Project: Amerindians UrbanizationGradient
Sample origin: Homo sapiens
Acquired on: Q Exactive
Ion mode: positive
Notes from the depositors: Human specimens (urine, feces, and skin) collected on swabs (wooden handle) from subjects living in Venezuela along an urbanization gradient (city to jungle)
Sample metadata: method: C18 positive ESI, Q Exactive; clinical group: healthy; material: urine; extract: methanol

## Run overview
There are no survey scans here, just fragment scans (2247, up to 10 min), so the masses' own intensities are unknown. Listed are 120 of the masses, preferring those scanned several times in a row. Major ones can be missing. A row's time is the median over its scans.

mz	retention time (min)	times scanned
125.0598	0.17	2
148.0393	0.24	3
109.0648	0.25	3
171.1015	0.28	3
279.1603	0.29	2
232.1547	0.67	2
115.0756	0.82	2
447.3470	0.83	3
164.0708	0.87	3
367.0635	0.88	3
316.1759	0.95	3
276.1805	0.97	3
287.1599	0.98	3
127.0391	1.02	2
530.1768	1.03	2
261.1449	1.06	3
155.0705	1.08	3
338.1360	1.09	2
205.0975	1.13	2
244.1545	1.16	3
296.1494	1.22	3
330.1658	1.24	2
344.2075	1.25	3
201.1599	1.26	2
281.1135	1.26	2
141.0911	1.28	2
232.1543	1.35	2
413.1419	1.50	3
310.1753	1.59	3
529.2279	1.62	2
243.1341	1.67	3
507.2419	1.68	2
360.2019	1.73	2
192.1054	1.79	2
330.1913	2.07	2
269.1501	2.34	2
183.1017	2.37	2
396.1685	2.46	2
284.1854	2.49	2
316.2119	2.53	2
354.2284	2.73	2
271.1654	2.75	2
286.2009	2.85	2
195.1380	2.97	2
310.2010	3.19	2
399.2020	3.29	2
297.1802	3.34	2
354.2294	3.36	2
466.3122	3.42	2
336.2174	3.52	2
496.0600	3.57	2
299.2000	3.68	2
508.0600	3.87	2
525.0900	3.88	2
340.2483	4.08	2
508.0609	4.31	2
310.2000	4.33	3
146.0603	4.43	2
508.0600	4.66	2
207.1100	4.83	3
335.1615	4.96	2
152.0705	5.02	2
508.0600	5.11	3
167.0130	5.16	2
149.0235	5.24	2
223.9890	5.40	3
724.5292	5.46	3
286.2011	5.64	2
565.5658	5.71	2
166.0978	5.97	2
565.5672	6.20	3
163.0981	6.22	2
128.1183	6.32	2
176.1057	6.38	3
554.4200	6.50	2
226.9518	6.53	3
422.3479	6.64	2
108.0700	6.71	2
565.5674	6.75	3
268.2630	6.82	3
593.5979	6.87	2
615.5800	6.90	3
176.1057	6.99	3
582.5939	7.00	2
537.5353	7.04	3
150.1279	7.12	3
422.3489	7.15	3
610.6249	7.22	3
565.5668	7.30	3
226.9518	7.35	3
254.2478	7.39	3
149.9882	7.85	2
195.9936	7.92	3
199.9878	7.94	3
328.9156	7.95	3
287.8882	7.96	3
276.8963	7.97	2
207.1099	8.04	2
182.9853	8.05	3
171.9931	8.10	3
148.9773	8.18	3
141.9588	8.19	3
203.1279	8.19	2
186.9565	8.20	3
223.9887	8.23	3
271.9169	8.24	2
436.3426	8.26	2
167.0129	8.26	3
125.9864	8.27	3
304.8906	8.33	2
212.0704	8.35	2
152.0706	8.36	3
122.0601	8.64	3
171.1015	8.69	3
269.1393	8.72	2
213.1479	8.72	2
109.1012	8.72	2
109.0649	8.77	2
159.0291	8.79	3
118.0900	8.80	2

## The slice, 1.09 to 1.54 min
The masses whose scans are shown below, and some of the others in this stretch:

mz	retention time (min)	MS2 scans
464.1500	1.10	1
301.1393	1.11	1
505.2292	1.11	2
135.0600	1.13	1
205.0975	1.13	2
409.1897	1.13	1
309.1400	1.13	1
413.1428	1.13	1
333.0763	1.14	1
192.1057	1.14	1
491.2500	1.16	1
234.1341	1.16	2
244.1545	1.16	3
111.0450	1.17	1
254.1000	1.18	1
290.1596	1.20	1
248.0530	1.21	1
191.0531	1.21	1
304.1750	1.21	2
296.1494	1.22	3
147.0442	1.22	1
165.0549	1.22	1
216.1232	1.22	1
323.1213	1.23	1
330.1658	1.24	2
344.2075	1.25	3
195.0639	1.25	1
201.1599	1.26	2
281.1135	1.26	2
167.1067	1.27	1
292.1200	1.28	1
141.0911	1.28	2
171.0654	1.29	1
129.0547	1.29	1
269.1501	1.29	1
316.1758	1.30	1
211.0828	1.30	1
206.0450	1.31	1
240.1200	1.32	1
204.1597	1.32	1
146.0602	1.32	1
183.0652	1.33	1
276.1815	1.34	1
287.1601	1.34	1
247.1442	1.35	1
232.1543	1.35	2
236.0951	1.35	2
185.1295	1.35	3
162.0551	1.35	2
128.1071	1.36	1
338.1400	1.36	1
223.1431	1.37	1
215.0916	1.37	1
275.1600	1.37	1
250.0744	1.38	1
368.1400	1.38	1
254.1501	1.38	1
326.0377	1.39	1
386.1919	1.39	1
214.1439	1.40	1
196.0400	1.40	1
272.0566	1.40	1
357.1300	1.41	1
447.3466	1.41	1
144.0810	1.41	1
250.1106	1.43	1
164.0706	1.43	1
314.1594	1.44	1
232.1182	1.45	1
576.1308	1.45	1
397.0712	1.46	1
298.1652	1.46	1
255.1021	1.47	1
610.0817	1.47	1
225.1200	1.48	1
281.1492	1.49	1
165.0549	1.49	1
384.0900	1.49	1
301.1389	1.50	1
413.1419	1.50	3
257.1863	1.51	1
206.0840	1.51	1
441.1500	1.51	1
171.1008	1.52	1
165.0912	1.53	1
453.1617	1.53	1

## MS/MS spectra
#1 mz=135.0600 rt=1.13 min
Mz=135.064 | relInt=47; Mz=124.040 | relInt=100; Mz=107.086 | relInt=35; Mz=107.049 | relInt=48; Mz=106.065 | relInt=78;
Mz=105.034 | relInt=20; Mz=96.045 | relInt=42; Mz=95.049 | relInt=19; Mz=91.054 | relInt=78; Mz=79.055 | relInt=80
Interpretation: Unassigned.

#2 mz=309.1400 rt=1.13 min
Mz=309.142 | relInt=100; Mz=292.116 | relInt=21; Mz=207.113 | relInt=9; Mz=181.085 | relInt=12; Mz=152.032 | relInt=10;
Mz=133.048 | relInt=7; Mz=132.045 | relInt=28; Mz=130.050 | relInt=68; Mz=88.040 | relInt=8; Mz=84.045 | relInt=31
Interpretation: Small ions: 130.050 C5H8NO3+, 88.040 C3H6NO2+, 84.045 C4H6NO+. Often a marker: 84.045 (glutamate or glutamine fragment); isomers are possible.

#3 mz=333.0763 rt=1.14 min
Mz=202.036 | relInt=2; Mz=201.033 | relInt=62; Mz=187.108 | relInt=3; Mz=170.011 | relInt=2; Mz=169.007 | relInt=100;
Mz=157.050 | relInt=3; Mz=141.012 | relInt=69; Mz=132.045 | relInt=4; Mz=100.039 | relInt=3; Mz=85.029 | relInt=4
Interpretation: Precursor loses C5H8O4 to 201.033. Likely COC(=O)Cc1cn(C2OC(CO)C(O)C2O)c(=S)[nH]c1=O (C12H16N2O7S, [M+H]+). Likely class: Pyrimidine nucleosides.
Structure candidates, most likely first: COC(=O)Cc1cn(C2OC(CO)C(O)C2O)c(=S)[nH]c1=O as [M+H]+ (0.74); COC(=O)CSc1[nH]c(=O)cc[n+]1C1OC(CO)C(O)C1O as [M+H]+ (0.04); not listed (0.22)

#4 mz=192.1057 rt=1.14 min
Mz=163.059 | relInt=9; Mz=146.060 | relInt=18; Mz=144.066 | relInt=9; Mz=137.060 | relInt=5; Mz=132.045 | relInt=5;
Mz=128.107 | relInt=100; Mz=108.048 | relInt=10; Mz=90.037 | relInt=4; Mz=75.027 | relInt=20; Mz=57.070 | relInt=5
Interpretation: Ion formula probably C8H18NO2S+.

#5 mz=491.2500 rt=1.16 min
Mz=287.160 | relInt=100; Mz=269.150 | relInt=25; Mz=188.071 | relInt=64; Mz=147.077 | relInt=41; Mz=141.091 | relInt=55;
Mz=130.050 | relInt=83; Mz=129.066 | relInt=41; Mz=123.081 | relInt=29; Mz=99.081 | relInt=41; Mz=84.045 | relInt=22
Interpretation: C24H35N4O7+; most likely C24H34N4O7 as [M+H]+. No structure assigned. Likely class: Carboxylic acids and derivatives.

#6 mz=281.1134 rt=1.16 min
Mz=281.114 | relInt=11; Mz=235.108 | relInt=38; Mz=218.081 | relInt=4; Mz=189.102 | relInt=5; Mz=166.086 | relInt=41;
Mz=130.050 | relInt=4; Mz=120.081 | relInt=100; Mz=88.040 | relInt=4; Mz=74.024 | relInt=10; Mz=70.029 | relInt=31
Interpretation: Precursor loses CH2O2 to 235.108. [M+H]+ of C13H16N2O5; best candidate, uncertain: beta-aspartyl-phenylalanine, NC(CC(=O)NC(Cc1ccccc1)C(=O)O)C(=O)O.
Structure candidates for C13H16N2O5 [M+H]+, most likely first: beta-aspartyl-phenylalanine, NC(CC(=O)NC(Cc1ccccc1)C(=O)O)C(=O)O (0.62); Asp-Phe, NC(CC(=O)O)C(=O)NC(Cc1ccccc1)C(=O)O (0.05); not listed (0.33)

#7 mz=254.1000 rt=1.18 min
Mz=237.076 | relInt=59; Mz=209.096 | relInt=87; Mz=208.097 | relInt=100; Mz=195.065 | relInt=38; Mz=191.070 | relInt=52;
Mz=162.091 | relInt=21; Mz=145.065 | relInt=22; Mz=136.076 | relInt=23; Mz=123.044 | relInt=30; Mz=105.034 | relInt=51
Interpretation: C12H16NO5+; most likely C12H15NO5 as [M+H]+. No structure assigned.

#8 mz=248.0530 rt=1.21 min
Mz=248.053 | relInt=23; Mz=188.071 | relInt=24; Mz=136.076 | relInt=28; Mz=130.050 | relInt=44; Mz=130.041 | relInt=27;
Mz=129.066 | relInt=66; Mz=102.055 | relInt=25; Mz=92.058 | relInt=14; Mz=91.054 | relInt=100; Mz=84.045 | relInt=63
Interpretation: Small ions: 136.076 C8H10NO+, 130.050 C5H8NO3+, 129.066 C5H9N2O2+, 91.054 C7H7+, 84.045 C4H6NO+. Often a marker: 136.076 (tyrosine immonium), 91.054 (benzyl or tropylium), 84.045 (glutamate or glutamine fragment); isomers are possible.

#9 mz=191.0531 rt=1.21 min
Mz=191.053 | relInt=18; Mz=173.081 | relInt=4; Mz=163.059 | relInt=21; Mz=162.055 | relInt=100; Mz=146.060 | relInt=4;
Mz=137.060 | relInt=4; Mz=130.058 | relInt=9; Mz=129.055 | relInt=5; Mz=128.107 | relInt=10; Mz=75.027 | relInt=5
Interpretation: C10H8NO3+; most likely C10H7NO3 as [M+H]+. No structure assigned. What was isolated is the M+1 isotope of that ion.

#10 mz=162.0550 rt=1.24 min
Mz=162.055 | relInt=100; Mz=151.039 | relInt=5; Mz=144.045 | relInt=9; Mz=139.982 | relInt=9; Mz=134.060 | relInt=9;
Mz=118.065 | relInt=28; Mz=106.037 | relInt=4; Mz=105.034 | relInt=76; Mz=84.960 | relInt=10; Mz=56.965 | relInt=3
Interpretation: Precursor loses H2O to 144.045, CO to 134.060, CO2 to 118.065. The ion is C9H8NO2+. This scan alone may not settle the call.

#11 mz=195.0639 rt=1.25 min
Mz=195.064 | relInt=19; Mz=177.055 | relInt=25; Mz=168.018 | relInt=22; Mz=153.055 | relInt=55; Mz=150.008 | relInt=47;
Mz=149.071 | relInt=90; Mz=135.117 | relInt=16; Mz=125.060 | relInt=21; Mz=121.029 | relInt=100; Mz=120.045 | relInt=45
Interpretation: Precursor loses H2O to 177.055. Ion formula probably C8H12NaO4+. This scan alone may not settle the call.

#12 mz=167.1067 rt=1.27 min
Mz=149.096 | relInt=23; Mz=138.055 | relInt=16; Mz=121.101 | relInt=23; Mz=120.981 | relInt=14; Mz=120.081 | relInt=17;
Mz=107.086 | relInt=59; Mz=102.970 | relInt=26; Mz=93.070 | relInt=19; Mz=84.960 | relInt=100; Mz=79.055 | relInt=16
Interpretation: Precursor loses H2O to 149.096, CH2O2 to 121.101, C2H4O2 to 107.086. Small ions: 149.096 C10H13O+, 121.101 C9H13+, 120.081 C8H10N+, 107.086 C8H11+, 93.070 C7H9+. Often a marker: 120.081 (phenylalanine immonium); isomers are possible.

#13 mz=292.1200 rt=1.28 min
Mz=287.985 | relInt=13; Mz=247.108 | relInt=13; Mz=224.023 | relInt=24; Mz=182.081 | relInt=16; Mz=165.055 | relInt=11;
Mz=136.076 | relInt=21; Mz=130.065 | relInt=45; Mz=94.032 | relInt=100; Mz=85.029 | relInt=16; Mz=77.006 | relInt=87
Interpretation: Small ions: 130.065 C9H8N+, 85.029 C4H5O2+. Often a marker: 130.065 (indole methylene); isomers are possible.

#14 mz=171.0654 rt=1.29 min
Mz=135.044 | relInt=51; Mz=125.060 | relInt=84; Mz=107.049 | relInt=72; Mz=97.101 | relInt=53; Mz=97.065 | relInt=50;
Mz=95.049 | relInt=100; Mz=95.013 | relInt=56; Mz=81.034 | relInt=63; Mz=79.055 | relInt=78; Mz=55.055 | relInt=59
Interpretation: Precursor loses 2 H2O to 135.044, CH2O2 to 125.060, CH2O2 + H2O to 107.049, C2H2O3 to 97.065. [M+H]+ of C8H10O4; best candidate, uncertain: 3,4-dihydroxyphenylglycol, OCC(O)c1ccc(O)c(O)c1.
Structure candidates for C8H10O4 [M+H]+, most likely first: 3,4-dihydroxyphenylglycol, OCC(O)c1ccc(O)c(O)c1 (0.61); 1,6-Dihydroxy-4-methylcyclohexa-2,4-diene-1-carboxylic acid, CC1=CC(O)C(O)(C(=O)O)C=C1 (0.08); 1,6-dihydroxy-2-methylcyclohexa-2,4-dienecarboxylic acid, CC1=CC=CC(O)C1(O)C(=O)O (0.04); not listed (0.27)

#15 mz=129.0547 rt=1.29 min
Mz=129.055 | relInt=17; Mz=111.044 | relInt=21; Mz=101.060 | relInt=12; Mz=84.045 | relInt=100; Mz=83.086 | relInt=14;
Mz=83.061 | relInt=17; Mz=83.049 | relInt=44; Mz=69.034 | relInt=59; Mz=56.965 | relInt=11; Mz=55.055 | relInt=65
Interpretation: Precursor loses H2O to 111.044, CH2O2 to 83.049, C2H4O2 to 69.034, C2H2O3 to 55.055. The ion is C6H9O3+. May be an in-source fragment.

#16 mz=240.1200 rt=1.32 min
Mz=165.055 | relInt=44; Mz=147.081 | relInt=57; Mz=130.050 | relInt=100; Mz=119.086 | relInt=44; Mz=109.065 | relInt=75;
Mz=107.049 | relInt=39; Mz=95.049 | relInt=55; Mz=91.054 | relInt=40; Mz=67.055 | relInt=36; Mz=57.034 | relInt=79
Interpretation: Ion formula probably C10H19NNaO4+. Another ion of the same compound would help confirm this.

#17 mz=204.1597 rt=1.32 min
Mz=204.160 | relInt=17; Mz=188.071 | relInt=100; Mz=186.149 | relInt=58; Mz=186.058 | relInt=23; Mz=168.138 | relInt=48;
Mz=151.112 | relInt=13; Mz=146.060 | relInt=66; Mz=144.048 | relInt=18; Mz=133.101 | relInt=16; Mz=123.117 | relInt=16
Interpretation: Precursor loses H2O to 186.149, 2 H2O to 168.138. Ion formula probably C10H22NO3+. Much of the strong signal is not assigned to this ion.

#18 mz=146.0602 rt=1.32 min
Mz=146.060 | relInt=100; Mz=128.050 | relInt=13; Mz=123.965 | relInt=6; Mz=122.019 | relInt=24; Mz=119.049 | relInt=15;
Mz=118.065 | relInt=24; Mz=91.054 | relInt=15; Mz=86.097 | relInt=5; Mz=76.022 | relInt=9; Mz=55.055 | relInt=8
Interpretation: Precursor loses H2O to 128.050, HCN to 119.049, CO to 118.065. The ion is C9H8NO+.

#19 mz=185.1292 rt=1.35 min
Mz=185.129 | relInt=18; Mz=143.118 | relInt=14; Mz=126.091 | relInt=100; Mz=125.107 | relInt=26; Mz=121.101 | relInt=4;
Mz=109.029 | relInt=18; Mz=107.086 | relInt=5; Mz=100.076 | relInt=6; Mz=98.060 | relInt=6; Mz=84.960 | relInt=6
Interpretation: Precursor loses C2H2O to 143.118, C2H4O2 to 125.107. C9H17N2O2+; most likely C9H16N2O2 as [M+H]+. No structure assigned.
Structure candidates for C9H16N2O2 [M+H]+, most likely first: N-[3-(2-oxopyrrolidin-1-yl)propyl]acetamide, CC(=O)NCCCN1CCCC1=O (0.35); not listed (0.65)

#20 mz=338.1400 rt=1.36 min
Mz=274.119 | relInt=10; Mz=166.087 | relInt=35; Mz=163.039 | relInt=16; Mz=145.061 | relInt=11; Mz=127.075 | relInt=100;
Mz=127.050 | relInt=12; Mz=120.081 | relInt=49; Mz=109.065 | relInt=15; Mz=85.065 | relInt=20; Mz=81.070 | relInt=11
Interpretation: Small ions: 127.075 C7H11O2+, 127.050 C5H7N2O2+, 120.081 C8H10N+, 109.065 C7H9O+, 85.065 C5H9O+. Often a marker: 120.081 (phenylalanine immonium); isomers are possible.

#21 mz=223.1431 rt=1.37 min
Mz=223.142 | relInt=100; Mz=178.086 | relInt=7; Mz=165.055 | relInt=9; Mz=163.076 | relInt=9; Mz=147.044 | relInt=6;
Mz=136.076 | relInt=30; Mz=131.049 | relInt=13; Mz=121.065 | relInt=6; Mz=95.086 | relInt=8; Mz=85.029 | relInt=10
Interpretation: Precursor loses C2H7N to 178.086. Small ions: 136.076 C8H10NO+, 121.065 C8H9O+, 95.086 C7H11+, 85.029 C4H5O2+. Often a marker: 136.076 (tyrosine immonium); isomers are possible.

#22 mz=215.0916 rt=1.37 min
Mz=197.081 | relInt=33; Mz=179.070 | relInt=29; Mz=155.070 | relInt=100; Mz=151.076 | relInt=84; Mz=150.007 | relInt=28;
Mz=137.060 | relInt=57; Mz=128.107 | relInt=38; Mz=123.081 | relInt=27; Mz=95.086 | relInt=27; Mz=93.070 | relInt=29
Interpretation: Precursor loses H2O to 197.081, 2 H2O to 179.070, C2H4O2 to 155.070, CH2O2 + H2O to 151.076. C10H15O5+; most likely C10H14O5 as [M+H]+. No structure assigned.

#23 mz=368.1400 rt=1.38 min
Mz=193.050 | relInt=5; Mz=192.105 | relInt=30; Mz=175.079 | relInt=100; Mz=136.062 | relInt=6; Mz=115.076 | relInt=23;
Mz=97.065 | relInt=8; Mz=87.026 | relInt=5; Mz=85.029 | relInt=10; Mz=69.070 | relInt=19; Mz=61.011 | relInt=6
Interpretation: Small ions: 136.062 C5H6N5+, 115.076 C6H11O2+, 97.065 C6H9O+, 85.029 C4H5O2+, 69.070 C5H9+. Candidate ion formulas, none certain: C15H22N5O4S+ 0.21.

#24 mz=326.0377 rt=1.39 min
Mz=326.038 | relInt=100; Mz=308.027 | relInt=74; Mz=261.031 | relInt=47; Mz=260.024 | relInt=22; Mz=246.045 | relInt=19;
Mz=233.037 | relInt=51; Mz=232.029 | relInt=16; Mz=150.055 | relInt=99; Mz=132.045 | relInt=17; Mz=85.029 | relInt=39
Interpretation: Precursor loses H2O to 308.027. Likely Urothion, CSc1c(C(O)CO)sc2nc3nc(N)[nH]c(=O)c3nc12 (C11H11N5O3S2, [M+H]+).
Structure candidates for C11H11N5O3S2 [M+H]+, most likely first: Urothion, CSc1c(C(O)CO)sc2nc3nc(N)[nH]c(=O)c3nc12 (0.77); not listed (0.23)

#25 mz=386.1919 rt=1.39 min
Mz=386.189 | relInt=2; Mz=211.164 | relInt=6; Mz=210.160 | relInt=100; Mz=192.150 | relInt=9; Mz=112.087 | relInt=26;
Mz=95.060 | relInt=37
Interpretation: Precursor loses C6H8O6 to 210.160. C17H28N3O7+; most likely C17H27N3O7 as [M+H]+. No structure assigned. Likely class: Organooxygen compounds.
Structure candidates for C17H27N3O7 [M+H]+, most likely first: CCCCCC(=O)NCCc1cncn1C1OC(C(=O)O)C(O)C(O)C1O (in silico) (0.21); not listed (0.79)

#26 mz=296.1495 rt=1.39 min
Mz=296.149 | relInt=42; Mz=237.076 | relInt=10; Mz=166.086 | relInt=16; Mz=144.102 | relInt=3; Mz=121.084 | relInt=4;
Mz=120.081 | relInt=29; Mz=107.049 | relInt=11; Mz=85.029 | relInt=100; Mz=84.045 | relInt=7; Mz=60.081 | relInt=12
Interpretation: C15H22NO5+; most likely C15H21NO5 as [M+H]+. No structure assigned.
Structure candidates for C15H21NO5 [M+H]+, most likely first: 4-hydroxyphenylacetoylcarnitine, C[N+](C)(C)CC(CC(=O)[O-])OC(=O)Cc1ccc(O)cc1 (0.25); C[N+](C)(C)CC(CC(=O)[O-])OC(=O)Cc1cccc(O)c1 (in silico) (0.03); not listed (0.72)

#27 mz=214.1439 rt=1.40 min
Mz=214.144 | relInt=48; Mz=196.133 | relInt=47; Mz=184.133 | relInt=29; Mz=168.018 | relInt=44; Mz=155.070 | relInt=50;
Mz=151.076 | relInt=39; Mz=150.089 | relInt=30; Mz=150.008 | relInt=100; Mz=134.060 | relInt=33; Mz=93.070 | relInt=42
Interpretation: Precursor loses H2O to 196.133, CH2O to 184.133, C3H9N to 155.070. The ion is C11H20NO3+.

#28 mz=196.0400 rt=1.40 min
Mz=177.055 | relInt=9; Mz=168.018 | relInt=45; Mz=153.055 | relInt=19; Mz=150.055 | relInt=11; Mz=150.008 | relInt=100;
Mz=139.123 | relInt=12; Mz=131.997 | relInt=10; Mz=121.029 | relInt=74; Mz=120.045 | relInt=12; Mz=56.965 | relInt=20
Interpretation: Reads as calcium adduct ion (CaC6H10N3O2+).

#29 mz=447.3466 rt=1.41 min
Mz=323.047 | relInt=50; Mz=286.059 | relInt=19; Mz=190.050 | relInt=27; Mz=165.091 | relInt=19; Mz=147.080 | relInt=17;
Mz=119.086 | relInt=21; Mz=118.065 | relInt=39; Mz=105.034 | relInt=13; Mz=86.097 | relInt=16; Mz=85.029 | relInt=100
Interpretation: Small ions: 119.086 C9H11+, 118.065 C8H8N+, 86.097 C5H12N+, 85.029 C4H5O2+. Often a marker: 86.097 (leucine or isoleucine immonium); isomers are possible.

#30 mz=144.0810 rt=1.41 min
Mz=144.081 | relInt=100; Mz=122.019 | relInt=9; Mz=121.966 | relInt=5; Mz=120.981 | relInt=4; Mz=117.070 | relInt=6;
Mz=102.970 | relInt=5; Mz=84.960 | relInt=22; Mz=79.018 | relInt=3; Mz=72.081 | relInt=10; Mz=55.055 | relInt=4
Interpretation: Precursor loses HCN to 117.070. Ion formula probably C10H10N+.

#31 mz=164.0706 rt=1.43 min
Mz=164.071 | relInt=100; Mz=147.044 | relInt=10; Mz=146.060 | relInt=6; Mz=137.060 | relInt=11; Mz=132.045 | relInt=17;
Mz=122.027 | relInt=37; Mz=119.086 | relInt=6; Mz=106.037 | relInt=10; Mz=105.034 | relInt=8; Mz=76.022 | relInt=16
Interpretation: Precursor loses NH3 to 147.044, H2O to 146.060, HCN to 137.060, CH4O to 132.045. The ion is C9H10NO2+.

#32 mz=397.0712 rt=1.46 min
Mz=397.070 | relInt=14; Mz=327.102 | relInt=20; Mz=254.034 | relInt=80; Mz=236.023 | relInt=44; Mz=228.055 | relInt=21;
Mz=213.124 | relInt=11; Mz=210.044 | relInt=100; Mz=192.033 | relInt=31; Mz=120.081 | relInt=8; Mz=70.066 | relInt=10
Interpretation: Small ions: 120.081 C8H10N+, 70.066 C4H8N+. Candidate ion formulas, none certain: C16H17N2O8S+ 0.30.

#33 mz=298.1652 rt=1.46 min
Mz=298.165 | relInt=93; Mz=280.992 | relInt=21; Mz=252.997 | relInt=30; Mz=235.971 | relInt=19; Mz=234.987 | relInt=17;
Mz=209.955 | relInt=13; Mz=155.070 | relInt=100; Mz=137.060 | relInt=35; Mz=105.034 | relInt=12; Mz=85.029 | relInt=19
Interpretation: The ion is C15H24NO5+. Another ion of the same compound would help confirm this.

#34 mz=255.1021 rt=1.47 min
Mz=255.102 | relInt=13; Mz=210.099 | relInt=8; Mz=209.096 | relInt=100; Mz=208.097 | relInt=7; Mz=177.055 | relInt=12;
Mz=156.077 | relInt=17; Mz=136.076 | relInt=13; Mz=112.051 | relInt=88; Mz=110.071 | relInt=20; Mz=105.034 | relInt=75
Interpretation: Precursor loses CH2O2 to 209.096, C6H6 to 177.055. [M+H]+ of C16H14O3: Ketoprofen, CC(C(=O)O)c1cccc(C(=O)c2ccccc2)c1. This scan alone may not settle the call.
Structure candidates for C16H14O3 [M+H]+, most likely first: Ketoprofen, CC(C(=O)O)c1cccc(C(=O)c2ccccc2)c1 (0.91); not listed (0.09)

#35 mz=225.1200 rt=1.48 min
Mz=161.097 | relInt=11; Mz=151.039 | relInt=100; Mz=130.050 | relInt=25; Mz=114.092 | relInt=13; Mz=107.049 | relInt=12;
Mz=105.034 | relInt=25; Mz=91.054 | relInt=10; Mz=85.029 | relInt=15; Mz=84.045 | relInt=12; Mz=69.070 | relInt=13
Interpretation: Small ions: 130.050 C5H8NO3+, 114.092 C6H12NO+, 85.029 C4H5O2+, 84.045 C4H6NO+, 69.070 C5H9+.

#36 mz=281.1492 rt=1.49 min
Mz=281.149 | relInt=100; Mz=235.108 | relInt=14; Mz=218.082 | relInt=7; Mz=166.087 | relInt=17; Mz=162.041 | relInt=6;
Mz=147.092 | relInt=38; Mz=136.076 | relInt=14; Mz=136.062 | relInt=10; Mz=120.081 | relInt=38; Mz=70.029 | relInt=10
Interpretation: Precursor loses C2H6O to 235.108. Ion formula probably C14H21N2O4+. This scan alone may not settle the call.

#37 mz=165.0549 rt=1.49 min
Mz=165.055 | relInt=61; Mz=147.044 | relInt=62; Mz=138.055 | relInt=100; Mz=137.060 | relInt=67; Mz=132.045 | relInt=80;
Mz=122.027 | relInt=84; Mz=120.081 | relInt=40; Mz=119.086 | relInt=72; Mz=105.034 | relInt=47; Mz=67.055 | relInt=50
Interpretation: Precursor loses H2O to 147.044, CO to 137.060, C2H4O2 to 105.034. Small ions: 67.055 C5H7+.

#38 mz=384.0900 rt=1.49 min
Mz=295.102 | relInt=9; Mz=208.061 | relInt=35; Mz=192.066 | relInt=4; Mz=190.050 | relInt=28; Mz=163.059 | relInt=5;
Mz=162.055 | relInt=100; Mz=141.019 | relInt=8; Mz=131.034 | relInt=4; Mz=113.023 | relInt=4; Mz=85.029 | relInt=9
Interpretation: Small ions: 85.029 C4H5O2+. Candidate ion formulas, none certain: C20H18NO5S+ 0.67; C14H19NNaO10+ 0.25. Top candidate: [M+H]+ of C20H17NO5S.

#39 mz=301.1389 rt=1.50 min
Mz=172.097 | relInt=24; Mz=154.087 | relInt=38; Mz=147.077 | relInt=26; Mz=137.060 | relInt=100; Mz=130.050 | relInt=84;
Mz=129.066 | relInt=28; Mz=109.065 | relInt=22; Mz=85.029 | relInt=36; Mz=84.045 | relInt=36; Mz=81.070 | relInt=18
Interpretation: C13H21N2O6+; most likely C13H20N2O6 as [M+H]+. No structure assigned. Likely class: Carboxylic acids and derivatives.

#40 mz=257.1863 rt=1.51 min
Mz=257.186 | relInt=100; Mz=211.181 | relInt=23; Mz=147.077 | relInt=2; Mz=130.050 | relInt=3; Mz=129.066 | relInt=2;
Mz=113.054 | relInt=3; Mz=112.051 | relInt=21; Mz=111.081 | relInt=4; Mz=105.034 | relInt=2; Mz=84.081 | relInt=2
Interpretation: Precursor loses CH2O2 to 211.181. C13H25N2O3+; most likely C13H24N2O3 as [M+H]+. No structure assigned. This scan alone may not settle the call.

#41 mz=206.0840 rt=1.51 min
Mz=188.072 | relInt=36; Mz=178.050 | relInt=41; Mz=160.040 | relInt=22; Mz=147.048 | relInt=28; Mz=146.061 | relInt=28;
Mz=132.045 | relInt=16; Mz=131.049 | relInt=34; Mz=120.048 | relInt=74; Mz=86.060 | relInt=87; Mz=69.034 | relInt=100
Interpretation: C8H16NO3S+; most likely C8H15NO3S as [M+H]+. No structure assigned.

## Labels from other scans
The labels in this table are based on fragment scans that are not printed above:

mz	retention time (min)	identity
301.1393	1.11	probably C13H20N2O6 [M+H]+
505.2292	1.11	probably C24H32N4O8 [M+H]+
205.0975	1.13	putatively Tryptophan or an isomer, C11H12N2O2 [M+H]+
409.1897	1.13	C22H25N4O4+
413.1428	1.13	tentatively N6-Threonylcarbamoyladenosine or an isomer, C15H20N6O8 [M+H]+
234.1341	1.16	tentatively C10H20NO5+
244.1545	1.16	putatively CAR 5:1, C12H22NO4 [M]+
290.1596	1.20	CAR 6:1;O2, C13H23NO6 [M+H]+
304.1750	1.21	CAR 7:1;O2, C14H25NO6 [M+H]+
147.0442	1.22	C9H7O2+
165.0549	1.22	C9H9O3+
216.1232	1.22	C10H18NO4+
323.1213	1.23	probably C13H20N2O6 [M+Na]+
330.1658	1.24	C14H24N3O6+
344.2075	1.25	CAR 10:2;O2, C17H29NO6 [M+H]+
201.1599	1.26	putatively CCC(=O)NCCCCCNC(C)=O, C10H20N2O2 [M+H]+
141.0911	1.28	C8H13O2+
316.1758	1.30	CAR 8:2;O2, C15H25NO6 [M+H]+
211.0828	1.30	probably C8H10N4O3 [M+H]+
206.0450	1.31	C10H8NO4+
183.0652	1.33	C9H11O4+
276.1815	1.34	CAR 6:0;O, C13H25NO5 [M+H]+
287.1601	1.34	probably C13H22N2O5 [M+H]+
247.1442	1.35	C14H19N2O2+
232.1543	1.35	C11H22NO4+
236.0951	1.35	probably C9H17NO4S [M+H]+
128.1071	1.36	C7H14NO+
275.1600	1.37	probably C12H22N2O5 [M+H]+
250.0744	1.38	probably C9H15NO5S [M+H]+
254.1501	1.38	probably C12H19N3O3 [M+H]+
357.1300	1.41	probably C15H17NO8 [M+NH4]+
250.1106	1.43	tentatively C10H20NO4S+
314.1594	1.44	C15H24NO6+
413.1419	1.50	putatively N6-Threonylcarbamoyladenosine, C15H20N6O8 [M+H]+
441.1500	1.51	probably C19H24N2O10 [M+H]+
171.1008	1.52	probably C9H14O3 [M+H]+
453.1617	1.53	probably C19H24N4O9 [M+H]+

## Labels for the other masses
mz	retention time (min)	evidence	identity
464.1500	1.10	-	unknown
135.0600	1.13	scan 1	unknown
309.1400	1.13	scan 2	unknown
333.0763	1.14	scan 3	likely COC(=O)Cc1cn(C2OC(CO)C(O)C2O)c(=S)[nH]c1=O, C12H16N2O7S [M+H]+
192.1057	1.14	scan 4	tentatively C8H18NO2S+
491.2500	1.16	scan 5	probably C24H34N4O7 [M+H]+
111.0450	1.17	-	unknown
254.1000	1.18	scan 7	probably C12H15NO5 [M+H]+
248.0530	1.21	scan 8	unknown
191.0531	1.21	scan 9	perhaps an isotope peak of C10H8NO3+
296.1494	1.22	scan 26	probably C15H21NO5 [M+H]+
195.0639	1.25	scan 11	tentatively C8H12NaO4+
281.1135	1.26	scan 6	tentatively beta-aspartyl-phenylalanine, C13H16N2O5 [M+H]+
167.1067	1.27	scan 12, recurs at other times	unknown (perhaps background, or a peak's tail)
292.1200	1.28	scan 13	unknown
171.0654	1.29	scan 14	tentatively 3,4-dihydroxyphenylglycol, C8H10O4 [M+H]+
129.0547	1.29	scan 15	C6H9O3+
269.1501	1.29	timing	probably [M+H-H2O]+ of the molecule that gives 287.1601 (C13H22N2O5)
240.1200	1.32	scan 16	tentatively C10H19NNaO4+
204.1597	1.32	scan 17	tentatively C10H22NO3+ (the spectrum may be mixed)
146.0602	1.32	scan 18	probably C9H8NO+
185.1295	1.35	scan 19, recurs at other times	probably C9H16N2O2 [M+H]+ (perhaps background, or a peak's tail)
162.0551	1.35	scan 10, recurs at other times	probably C9H8NO2+ (perhaps background, or a peak's tail)
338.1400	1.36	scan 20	unknown
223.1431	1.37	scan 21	unknown
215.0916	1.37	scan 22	probably C10H14O5 [M+H]+
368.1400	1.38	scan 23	unknown
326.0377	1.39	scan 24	likely Urothion, C11H11N5O3S2 [M+H]+
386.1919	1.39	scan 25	probably C17H27N3O7 [M+H]+
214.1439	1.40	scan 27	C11H20NO3+
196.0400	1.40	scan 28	probably a calcium adduct ion
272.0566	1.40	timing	probably [M+Na]+ of the molecule that gives 250.0744 (C9H15NO5S)
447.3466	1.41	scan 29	unknown
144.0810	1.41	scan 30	tentatively C10H10N+
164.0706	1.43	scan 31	probably C9H10NO2+
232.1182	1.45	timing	probably [M+NH4]+ of the molecule that gives 215.0916 (C10H14O5)
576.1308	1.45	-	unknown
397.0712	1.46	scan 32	unknown
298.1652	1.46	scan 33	probably C15H24NO5+
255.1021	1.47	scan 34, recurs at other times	likely Ketoprofen, C16H14O3 [M+H]+ (perhaps background, or a peak's tail)
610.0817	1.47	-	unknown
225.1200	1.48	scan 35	unknown
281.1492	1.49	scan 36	tentatively C14H21N2O4+
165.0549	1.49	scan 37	unknown
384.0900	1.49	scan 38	unknown
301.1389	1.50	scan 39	probably C13H20N2O6 [M+H]+
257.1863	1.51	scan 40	probably C13H24N2O3 [M+H]+
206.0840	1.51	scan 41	probably C8H15NO3S [M+H]+
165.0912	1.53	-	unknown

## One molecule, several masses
- At 1.34 min, 2 masses probably come from one molecule, C13H22N2O5: 287.1601 [M+H]+ and 269.1501 [M+H-H2O]+.
- At 1.37 min, 2 masses probably come from one molecule, C10H14O5: 215.0916 [M+H]+ and 232.1182 [M+NH4]+.
- At 1.38 min, 2 masses probably come from one molecule, C9H15NO5S: 250.0744 [M+H]+ and 272.0566 [M+Na]+.